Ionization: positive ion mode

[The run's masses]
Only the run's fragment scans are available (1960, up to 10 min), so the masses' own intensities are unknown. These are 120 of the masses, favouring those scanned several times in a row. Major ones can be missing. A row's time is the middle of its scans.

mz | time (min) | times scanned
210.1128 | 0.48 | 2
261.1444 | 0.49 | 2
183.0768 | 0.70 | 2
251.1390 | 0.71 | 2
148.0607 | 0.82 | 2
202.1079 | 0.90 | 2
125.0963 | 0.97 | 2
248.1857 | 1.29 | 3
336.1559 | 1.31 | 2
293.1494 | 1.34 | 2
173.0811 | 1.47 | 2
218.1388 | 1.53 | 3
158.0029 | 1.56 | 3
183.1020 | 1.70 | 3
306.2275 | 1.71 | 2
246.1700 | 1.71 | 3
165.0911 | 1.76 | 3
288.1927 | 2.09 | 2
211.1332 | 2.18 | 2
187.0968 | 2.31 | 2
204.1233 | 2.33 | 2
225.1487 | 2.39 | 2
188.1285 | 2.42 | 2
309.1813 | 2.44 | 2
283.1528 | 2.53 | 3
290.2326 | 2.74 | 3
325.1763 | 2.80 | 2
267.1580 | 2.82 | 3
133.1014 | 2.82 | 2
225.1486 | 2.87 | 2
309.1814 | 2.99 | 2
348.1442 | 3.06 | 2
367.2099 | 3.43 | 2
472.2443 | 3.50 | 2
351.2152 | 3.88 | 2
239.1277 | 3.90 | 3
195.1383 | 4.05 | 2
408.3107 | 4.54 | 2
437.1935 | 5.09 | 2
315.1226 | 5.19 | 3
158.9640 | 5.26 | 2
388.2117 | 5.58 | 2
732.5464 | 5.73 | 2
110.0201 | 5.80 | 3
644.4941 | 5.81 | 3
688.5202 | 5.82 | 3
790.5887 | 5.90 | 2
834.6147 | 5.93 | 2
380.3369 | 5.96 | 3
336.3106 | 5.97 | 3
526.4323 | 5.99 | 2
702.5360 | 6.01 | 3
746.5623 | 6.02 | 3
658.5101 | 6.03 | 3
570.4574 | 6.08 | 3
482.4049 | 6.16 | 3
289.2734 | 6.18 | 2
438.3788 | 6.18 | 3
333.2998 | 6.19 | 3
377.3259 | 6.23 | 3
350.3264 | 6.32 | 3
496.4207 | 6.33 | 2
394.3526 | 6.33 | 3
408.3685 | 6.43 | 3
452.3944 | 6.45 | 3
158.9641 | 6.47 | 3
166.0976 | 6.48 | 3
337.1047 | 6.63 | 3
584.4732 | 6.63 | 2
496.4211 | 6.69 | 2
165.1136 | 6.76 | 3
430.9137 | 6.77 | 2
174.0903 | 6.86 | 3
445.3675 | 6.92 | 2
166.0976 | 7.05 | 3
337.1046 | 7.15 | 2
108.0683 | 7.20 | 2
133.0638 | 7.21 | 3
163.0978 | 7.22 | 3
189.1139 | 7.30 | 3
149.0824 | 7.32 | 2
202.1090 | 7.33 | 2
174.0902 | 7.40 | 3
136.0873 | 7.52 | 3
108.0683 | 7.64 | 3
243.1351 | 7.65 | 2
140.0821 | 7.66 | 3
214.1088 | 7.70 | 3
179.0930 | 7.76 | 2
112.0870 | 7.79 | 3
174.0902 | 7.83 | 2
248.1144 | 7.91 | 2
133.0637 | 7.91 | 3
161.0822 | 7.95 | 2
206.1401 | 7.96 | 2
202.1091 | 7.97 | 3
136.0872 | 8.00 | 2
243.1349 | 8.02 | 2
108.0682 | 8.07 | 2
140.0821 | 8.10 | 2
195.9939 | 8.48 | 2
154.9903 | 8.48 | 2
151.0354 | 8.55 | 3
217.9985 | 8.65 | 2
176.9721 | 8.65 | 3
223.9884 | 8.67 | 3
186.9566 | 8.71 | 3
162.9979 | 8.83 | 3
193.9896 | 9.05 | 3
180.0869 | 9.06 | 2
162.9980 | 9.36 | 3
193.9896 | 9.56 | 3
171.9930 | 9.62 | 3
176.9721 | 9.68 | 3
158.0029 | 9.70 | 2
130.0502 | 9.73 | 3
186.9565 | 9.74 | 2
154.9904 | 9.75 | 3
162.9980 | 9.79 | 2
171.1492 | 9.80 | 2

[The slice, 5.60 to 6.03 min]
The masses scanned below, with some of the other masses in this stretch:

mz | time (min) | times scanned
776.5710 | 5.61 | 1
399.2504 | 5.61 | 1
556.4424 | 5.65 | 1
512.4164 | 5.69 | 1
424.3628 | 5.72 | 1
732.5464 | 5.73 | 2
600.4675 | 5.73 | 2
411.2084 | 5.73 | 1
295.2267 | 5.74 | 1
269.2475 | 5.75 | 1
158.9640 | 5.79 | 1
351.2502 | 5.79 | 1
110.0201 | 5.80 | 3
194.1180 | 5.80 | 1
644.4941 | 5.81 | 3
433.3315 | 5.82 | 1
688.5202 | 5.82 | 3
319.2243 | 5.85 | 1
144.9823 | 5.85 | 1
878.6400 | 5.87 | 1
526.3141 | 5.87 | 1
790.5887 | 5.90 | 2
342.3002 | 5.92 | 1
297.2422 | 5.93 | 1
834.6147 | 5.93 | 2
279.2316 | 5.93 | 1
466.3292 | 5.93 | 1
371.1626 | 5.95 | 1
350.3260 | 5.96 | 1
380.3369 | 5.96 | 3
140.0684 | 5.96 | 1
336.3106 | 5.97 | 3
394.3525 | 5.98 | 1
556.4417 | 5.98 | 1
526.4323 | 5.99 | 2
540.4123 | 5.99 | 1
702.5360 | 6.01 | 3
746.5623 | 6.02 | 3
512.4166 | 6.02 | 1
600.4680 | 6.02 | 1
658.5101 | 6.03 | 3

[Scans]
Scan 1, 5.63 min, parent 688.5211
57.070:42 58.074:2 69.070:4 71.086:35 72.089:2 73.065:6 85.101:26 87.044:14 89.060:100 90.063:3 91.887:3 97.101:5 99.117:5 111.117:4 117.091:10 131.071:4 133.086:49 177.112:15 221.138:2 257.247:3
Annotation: [M+NH4]+ of C34H70O12; a weak lead is CCCCCCCCCCCCOCCOCCOCCOCCOCCOCCOCCOCCOCCOCCOCCO or something close to it. (p = 0.57).
Annotated peaks:
  177.112 C8H17O4+
  133.086 C6H13O3+
  117.091 C6H13O2+
  99.117 C7H15+
  97.101 C7H13+
  89.060 C4H9O2+
  87.044 C4H7O2+
  85.101 C6H13+
  73.065 C4H9O+
  71.086 C5H11+
  69.070 C5H9+
  57.070 C4H9+

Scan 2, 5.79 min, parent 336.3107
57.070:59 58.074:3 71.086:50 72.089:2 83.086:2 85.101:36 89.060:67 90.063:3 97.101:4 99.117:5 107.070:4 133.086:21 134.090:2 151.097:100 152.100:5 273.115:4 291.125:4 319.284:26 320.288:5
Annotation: [M+NH4]+ of C18H38O4; probably Triethylene Glycol Monododecyl Ether, CCCCCCCCCCCCOCCOCCOCCO or a near isomer. (p = 0.78). Likely class: Organooxygen compounds.
Annotated peaks:
  319.284 C18H39O4+
  151.097 C6H15O4+
  107.070 C4H11O3+
  99.117 C7H15+
  85.101 C6H13+
  71.086 C5H11+
  57.070 C4H9+

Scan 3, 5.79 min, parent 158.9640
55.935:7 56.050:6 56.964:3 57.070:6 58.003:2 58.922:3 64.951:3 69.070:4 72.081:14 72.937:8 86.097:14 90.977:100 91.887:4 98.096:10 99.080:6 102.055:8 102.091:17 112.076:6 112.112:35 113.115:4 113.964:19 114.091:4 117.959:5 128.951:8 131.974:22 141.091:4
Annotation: Reads as salt cluster ion. A better scan would help confirm this. (p = 0.78)

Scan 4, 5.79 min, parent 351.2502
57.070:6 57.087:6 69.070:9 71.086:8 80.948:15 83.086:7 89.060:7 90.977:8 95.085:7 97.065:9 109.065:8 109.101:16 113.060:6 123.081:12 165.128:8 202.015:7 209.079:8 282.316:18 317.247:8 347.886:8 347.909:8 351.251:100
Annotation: Best ion formula, uncertain: C19H36NaO4+. A better scan would help confirm this. (p = 0.75).
Annotated peaks:
  351.251 precursor
  209.079 C9H14NaO4+
  165.128 C11H17O+
  123.081 C8H11O+
  113.060 C6H9O2+
  109.101 C8H13+
  109.065 C7H9O+
  97.065 C6H9O+
  95.085 C7H11+
  83.086 C6H11+
  71.086 C5H11+
  69.070 C5H9+
  57.070 C4H9+

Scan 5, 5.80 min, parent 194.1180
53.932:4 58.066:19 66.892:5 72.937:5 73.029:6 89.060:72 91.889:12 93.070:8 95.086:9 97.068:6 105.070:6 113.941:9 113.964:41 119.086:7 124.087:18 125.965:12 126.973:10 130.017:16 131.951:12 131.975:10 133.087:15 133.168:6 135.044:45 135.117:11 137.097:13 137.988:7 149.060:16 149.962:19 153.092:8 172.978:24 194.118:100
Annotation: Ion C11H16NO2+, likely [M+H]+ of C11H15NO2; structure open. A better scan would help confirm this. (p = 0.78).
Annotated peaks:
  194.118 precursor
  153.092 C9H13O2+
  149.060 C9H9O2+
  137.097 C9H13O+
  135.117 C10H15+
  135.044 C8H7O2+
  119.086 C9H11+
  105.070 C8H9+
  95.086 C7H11+
  93.070 C7H9+
  73.029 C3H5O2+
  58.066 C3H8N+

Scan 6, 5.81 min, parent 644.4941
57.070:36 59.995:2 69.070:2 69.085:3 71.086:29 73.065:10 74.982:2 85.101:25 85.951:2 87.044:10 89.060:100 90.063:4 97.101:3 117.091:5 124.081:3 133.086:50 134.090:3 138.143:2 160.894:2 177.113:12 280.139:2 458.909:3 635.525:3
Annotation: [M+NH4]+ of C32H66O11; a weak lead is CCCCCCCCCCCCOCCOCCOCCOCCOCCOCCOCCOCCOCCOCCO or something close to it. (p = 0.53). Likely class: Organooxygen compounds.
Annotated peaks:
  177.113 C8H17O4+
  133.086 C6H13O3+
  117.091 C6H13O2+
  89.060 C4H9O2+
  87.044 C4H7O2+
  85.101 C6H13+
  73.065 C4H9O+
  71.086 C5H11+
  57.070 C4H9+

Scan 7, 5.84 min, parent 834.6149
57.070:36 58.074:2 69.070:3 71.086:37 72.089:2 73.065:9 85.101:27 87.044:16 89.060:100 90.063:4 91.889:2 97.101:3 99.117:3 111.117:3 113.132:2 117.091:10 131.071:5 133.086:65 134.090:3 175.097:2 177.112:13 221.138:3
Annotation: Ion C41H88NO15+, likely [M+NH4]+ of C41H84O15; structure open. (p = 0.83).
Structure candidates for C41H84O15 [M+NH4]+, most likely first:
  CCCCCCCCCCCCCOCCOCCOCCOCCOCCOCCOCCOCCOCCOCCOCCOCCOCCOCCO (0.28)
  CC(C)CCCCCCCCCCOCCOCCOCCOCCOCCOCCOCCOCCOCCOCCOCCOCCOCCOCCO (0.06)
  not listed (0.66)
Annotated peaks:
  177.112 C8H17O4+
  133.086 C6H13O3+
  131.071 C6H11O3+
  117.091 C6H13O2+
  89.060 C4H9O2+
  87.044 C4H7O2+
  85.101 C6H13+
  73.065 C4H9O+
  71.086 C5H11+
  57.070 C4H9+

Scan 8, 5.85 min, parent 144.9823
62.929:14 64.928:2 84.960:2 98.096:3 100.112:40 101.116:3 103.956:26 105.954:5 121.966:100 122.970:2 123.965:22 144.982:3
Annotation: Reads as inorganic or metal-containing ion. (p = 0.80)

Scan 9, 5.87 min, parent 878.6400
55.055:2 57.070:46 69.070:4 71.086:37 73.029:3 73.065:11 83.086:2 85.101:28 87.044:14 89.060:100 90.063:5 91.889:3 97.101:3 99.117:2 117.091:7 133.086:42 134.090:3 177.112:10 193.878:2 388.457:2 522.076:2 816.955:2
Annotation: [M+NH4]+ of C43H88O16; a weak lead is CCCCCCCCCCCCCOCCOCCOCCOCCOCCOCCOCCOCCOCCOCCOCCOCCOCCOCCOCCO or something close to it. (p = 0.51).
Structure candidates for C43H88O16 [M+NH4]+, most likely first:
  CCCCCCCCCCCCCOCCOCCOCCOCCOCCOCCOCCOCCOCCOCCOCCOCCOCCOCCOCCO (0.28)
  CC(C)CCCCCCCCCCOCCOCCOCCOCCOCCOCCOCCOCCOCCOCCOCCOCCOCCOCCOCCO (0.07)
  not listed (0.65)
Annotated peaks:
  177.112 C8H17O4+
  133.086 C6H13O3+
  117.091 C6H13O2+
  89.060 C4H9O2+
  87.044 C4H7O2+
  85.101 C6H13+
  73.065 C4H9O+
  71.086 C5H11+
  57.070 C4H9+

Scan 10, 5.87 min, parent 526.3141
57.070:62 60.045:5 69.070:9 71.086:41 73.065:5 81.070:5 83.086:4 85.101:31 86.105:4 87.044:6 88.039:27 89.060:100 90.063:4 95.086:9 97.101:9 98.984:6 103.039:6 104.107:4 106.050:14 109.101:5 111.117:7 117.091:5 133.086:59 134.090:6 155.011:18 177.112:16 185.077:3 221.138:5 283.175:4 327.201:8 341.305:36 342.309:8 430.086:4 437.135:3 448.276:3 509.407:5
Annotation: Probably LPS 18:0, C24H48NO9P, as [M+H]+. (p = 0.77).
Annotated peaks:
  341.305 C21H41O3+
  221.138 C10H21O5+
  177.112 C8H17O4+
  155.011 C3H8O5P+
  133.086 C6H13O3+
  117.091 C6H13O2+
  111.117 C8H15+
  109.101 C8H13+
  106.050 C3H8NO3+
  103.039 C4H7O3+
  98.984 H4O4P+
  97.101 C7H13+
  95.086 C7H11+
  89.060 C4H9O2+
  88.039 C3H6NO2+
  87.044 C4H7O2+
  85.101 C6H13+
  81.070 C6H9+
  73.065 C4H9O+
  71.086 C5H11+
  69.070 C5H9+
  60.045 C2H6NO+
  57.070 C4H9+

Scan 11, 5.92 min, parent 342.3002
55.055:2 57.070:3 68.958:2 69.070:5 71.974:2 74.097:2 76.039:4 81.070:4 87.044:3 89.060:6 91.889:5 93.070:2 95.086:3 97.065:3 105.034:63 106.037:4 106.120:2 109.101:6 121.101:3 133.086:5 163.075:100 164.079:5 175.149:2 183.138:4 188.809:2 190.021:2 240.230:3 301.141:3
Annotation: Best ion formula, uncertain: C20H40NO3+.

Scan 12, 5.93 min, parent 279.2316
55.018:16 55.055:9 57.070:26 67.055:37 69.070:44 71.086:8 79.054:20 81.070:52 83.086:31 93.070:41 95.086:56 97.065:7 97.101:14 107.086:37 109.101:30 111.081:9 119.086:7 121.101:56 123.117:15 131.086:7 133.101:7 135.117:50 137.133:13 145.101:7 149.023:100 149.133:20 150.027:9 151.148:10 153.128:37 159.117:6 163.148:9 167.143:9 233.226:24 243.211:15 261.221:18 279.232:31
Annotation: Ion formula C18H31O2+; adduct and structure open. (p = 1.00).
Annotated peaks:
  279.232 precursor
  261.221 C18H29O+
  243.211 C18H27+
  233.226 C17H29+
  167.143 C11H19O+
  163.148 C12H19+
  153.128 C10H17O+
  151.148 C11H19+
  149.133 C11H17+
  145.101 C11H13+
  137.133 C10H17+
  135.117 C10H15+
  133.101 C10H13+
  131.086 C10H11+
  123.117 C9H15+
  121.101 C9H13+
  119.086 C9H11+
  111.081 C7H11O+
  109.101 C8H13+
  107.086 C8H11+
  97.101 C7H13+
  97.065 C6H9O+
  95.086 C7H11+
  93.070 C7H9+
  83.086 C6H11+
  81.070 C6H9+
  79.054 C6H7+
  71.086 C5H11+
  69.070 C5H9+
  67.055 C5H7+
  57.070 C4H9+
  55.055 C4H7+
  55.018 C3H3O+

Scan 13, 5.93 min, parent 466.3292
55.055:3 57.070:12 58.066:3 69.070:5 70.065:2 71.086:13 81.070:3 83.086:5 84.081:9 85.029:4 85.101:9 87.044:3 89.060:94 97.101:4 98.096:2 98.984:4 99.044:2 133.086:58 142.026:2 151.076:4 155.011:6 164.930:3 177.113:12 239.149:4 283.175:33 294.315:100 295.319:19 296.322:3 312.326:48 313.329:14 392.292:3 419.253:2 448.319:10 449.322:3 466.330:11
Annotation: Tentatively the lipid LPE O-18:1 (C23H48NO6P, [M+H]+). (p = 0.62).
Annotated peaks:
  466.330 precursor
  448.319 C23H47NO5P+
  312.326 C20H42NO+
  294.315 C20H40N+
  155.011 C3H8O5P+
  97.101 C7H13+
  85.101 C6H13+
  84.081 C5H10N+
  83.086 C6H11+
  71.086 C5H11+
  69.070 C5H9+
  57.070 C4H9+

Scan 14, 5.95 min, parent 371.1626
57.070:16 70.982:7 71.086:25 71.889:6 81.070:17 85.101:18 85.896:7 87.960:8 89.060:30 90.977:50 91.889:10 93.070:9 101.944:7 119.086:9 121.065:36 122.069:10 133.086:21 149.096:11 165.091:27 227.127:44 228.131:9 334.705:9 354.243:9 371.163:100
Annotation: Fragments with one fitting formula: 149.096 C10H13O+, 133.086 C6H13O3+, 121.065 C8H9O+, 119.086 C9H11+, 93.070 C7H9+, 89.060 C4H9O2+, 85.101 C6H13+, 81.070 C6H9+, 71.086 C5H11+, 57.070 C4H9+. Commonly read as 133.086 (polyethylene glycol unit), 89.060 (polyethylene glycol unit), though other structures fit.

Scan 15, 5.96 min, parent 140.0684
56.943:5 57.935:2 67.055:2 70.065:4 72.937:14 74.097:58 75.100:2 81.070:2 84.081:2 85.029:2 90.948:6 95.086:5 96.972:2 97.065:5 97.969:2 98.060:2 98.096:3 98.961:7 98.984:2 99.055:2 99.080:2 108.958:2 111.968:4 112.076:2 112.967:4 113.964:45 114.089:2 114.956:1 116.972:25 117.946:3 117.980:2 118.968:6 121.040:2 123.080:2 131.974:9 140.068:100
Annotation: Fragments with one fitting formula: 70.065 C4H8N+.

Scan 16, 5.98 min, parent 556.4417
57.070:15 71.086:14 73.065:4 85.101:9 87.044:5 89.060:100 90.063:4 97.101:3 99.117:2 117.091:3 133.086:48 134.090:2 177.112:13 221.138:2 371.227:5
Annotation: [M+NH4]+ of C28H58O9; probably Octaethylene glycol monododecyl ether, CCCCCCCCCCCCOCCOCCOCCOCCOCCOCCOCCOCCO or a near isomer. (p = 0.74). Likely class: Organooxygen compounds.
Annotated peaks:
  371.227 C16H35O9+
  177.112 C8H17O4+
  133.086 C6H13O3+
  89.060 C4H9O2+
  87.044 C4H7O2+
  85.101 C6H13+
  73.065 C4H9O+
  71.086 C5H11+
  57.070 C4H9+

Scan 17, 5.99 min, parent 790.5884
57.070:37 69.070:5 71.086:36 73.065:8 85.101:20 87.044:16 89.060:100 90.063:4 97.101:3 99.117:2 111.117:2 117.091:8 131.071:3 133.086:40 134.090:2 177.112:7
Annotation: Ion C39H84NO14+, likely [M+NH4]+ of C39H80O14; structure open. (p = 0.90).
Structure candidates for C39H80O14 [M+NH4]+, most likely first:
  CCCCCCCCCCCCCOCCOCCOCCOCCOCCOCCOCCOCCOCCOCCOCCOCCOCCO (0.26)
  CC(C)CCCCCCCCCCOCCOCCOCCOCCOCCOCCOCCOCCOCCOCCOCCOCCOCCO (0.05)
  not listed (0.69)
Annotated peaks:
  177.112 C8H17O4+
  133.086 C6H13O3+
  117.091 C6H13O2+
  89.060 C4H9O2+
  87.044 C4H7O2+
  85.101 C6H13+
  73.065 C4H9O+
  71.086 C5H11+
  69.070 C5H9+
  57.070 C4H9+

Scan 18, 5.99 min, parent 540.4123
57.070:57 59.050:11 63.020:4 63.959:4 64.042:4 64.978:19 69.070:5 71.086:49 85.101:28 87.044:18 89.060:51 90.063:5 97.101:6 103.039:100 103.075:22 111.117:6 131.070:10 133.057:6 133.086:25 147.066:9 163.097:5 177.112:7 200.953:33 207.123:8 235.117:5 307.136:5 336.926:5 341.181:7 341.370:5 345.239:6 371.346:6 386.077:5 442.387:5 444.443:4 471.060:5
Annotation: [M+NH4]+ of C27H54O9; a weak lead is CCCCCCCCCCCCCOCCOCCOCCOCCOCCOCCOCC(=O)O or something close to it. (p = 0.64).
Annotated peaks:
  341.181 C14H29O9+
  235.117 C10H19O6+
  207.123 C9H19O5+
  177.112 C8H17O4+
  163.097 C7H15O4+
  147.066 C6H11O4+
  133.086 C6H13O3+
  131.070 C6H11O3+
  111.117 C8H15+
  103.075 C5H11O2+
  103.039 C4H7O3+
  97.101 C7H13+
  89.060 C4H9O2+
  87.044 C4H7O2+
  85.101 C6H13+
  71.086 C5H11+
  69.070 C5H9+
  59.050 C3H7O+
  57.070 C4H9+

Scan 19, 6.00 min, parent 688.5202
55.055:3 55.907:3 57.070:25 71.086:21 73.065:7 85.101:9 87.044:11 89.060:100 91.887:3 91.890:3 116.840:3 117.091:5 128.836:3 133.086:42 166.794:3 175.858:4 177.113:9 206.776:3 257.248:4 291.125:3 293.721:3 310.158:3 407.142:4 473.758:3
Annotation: [M+NH4]+ of C34H70O12; a weak lead is CCCCCCCCCCCCOCCOCCOCCOCCOCCOCCOCCOCCOCCOCCOCCO or something close to it. (p = 0.56).
Annotated peaks:
  177.113 C8H17O4+
  133.086 C6H13O3+
  117.091 C6H13O2+
  89.060 C4H9O2+
  87.044 C4H7O2+
  85.101 C6H13+
  73.065 C4H9O+
  71.086 C5H11+
  57.070 C4H9+

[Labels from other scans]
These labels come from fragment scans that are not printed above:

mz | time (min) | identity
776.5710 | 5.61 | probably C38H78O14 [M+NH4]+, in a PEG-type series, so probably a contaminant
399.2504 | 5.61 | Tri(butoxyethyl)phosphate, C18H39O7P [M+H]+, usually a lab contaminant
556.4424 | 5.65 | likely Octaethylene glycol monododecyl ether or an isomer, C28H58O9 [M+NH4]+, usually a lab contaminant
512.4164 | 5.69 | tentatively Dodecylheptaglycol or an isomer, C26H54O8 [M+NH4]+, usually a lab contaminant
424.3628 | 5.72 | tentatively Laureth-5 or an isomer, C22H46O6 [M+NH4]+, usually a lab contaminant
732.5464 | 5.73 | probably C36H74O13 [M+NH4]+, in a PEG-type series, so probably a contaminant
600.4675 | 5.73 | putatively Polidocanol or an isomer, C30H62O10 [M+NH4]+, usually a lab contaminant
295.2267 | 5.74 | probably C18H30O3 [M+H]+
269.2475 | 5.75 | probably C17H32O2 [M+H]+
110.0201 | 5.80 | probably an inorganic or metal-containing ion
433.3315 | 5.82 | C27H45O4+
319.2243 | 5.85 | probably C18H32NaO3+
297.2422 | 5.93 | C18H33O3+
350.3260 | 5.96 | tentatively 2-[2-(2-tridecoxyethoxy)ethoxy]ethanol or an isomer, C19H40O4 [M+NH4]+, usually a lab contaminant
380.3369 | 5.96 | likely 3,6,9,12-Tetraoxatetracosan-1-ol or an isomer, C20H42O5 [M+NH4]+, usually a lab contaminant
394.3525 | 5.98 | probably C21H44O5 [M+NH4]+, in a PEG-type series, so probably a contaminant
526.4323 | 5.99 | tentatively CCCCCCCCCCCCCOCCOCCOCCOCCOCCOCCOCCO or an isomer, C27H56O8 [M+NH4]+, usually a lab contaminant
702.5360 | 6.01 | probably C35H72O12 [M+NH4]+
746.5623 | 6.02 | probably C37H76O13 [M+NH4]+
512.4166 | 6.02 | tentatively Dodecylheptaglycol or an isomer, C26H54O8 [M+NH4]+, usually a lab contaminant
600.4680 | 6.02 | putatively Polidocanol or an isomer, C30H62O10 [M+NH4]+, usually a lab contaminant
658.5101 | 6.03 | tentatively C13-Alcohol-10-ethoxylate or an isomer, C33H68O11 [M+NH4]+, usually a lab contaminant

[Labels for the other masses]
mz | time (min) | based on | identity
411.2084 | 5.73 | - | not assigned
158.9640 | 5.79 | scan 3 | probably a salt cluster ion
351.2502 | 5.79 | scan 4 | tentatively C19H36NaO4+
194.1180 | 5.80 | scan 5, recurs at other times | probably C11H15NO2 [M+H]+ (perhaps background, or a peak's tail)
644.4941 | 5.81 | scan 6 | tentatively CCCCCCCCCCCCOCCOCCOCCOCCOCCOCCOCCOCCOCCOCCO or an isomer, C32H66O11 [M+NH4]+, usually a lab contaminant
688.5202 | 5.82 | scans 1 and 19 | tentatively CCCCCCCCCCCCOCCOCCOCCOCCOCCOCCOCCOCCOCCOCCOCCO or an isomer, C34H70O12 [M+NH4]+, usually a lab contaminant
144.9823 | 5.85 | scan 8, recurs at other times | probably an inorganic or metal-containing ion (perhaps background, or a peak's tail)
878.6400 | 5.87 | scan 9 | tentatively CCCCCCCCCCCCCOCCOCCOCCOCCOCCOCCOCCOCCOCCOCCOCCOCCOCCOCCOCCO or an isomer, C43H88O16 [M+NH4]+, usually a lab contaminant
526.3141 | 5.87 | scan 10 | likely LPS 18:0, C24H48NO9P [M+H]+
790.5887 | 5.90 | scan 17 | probably C39H80O14 [M+NH4]+
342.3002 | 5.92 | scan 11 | tentatively C20H40NO3+
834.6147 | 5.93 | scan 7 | probably C41H84O15 [M+NH4]+
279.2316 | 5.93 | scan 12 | C18H31O2+
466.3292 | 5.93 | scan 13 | tentatively LPE O-18:1, C23H48NO6P [M+H]+
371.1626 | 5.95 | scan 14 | not assigned
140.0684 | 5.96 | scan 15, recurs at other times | not assigned (perhaps background, or a peak's tail)
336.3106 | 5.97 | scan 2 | likely Triethylene Glycol Monododecyl Ether or an isomer, C18H38O4 [M+NH4]+, usually a lab contaminant
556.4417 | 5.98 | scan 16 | likely Octaethylene glycol monododecyl ether or an isomer, C28H58O9 [M+NH4]+, usually a lab contaminant
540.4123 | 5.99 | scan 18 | tentatively CCCCCCCCCCCCCOCCOCCOCCOCCOCCOCCOCC(=O)O or an isomer, C27H54O9 [M+NH4]+, usually a lab contaminant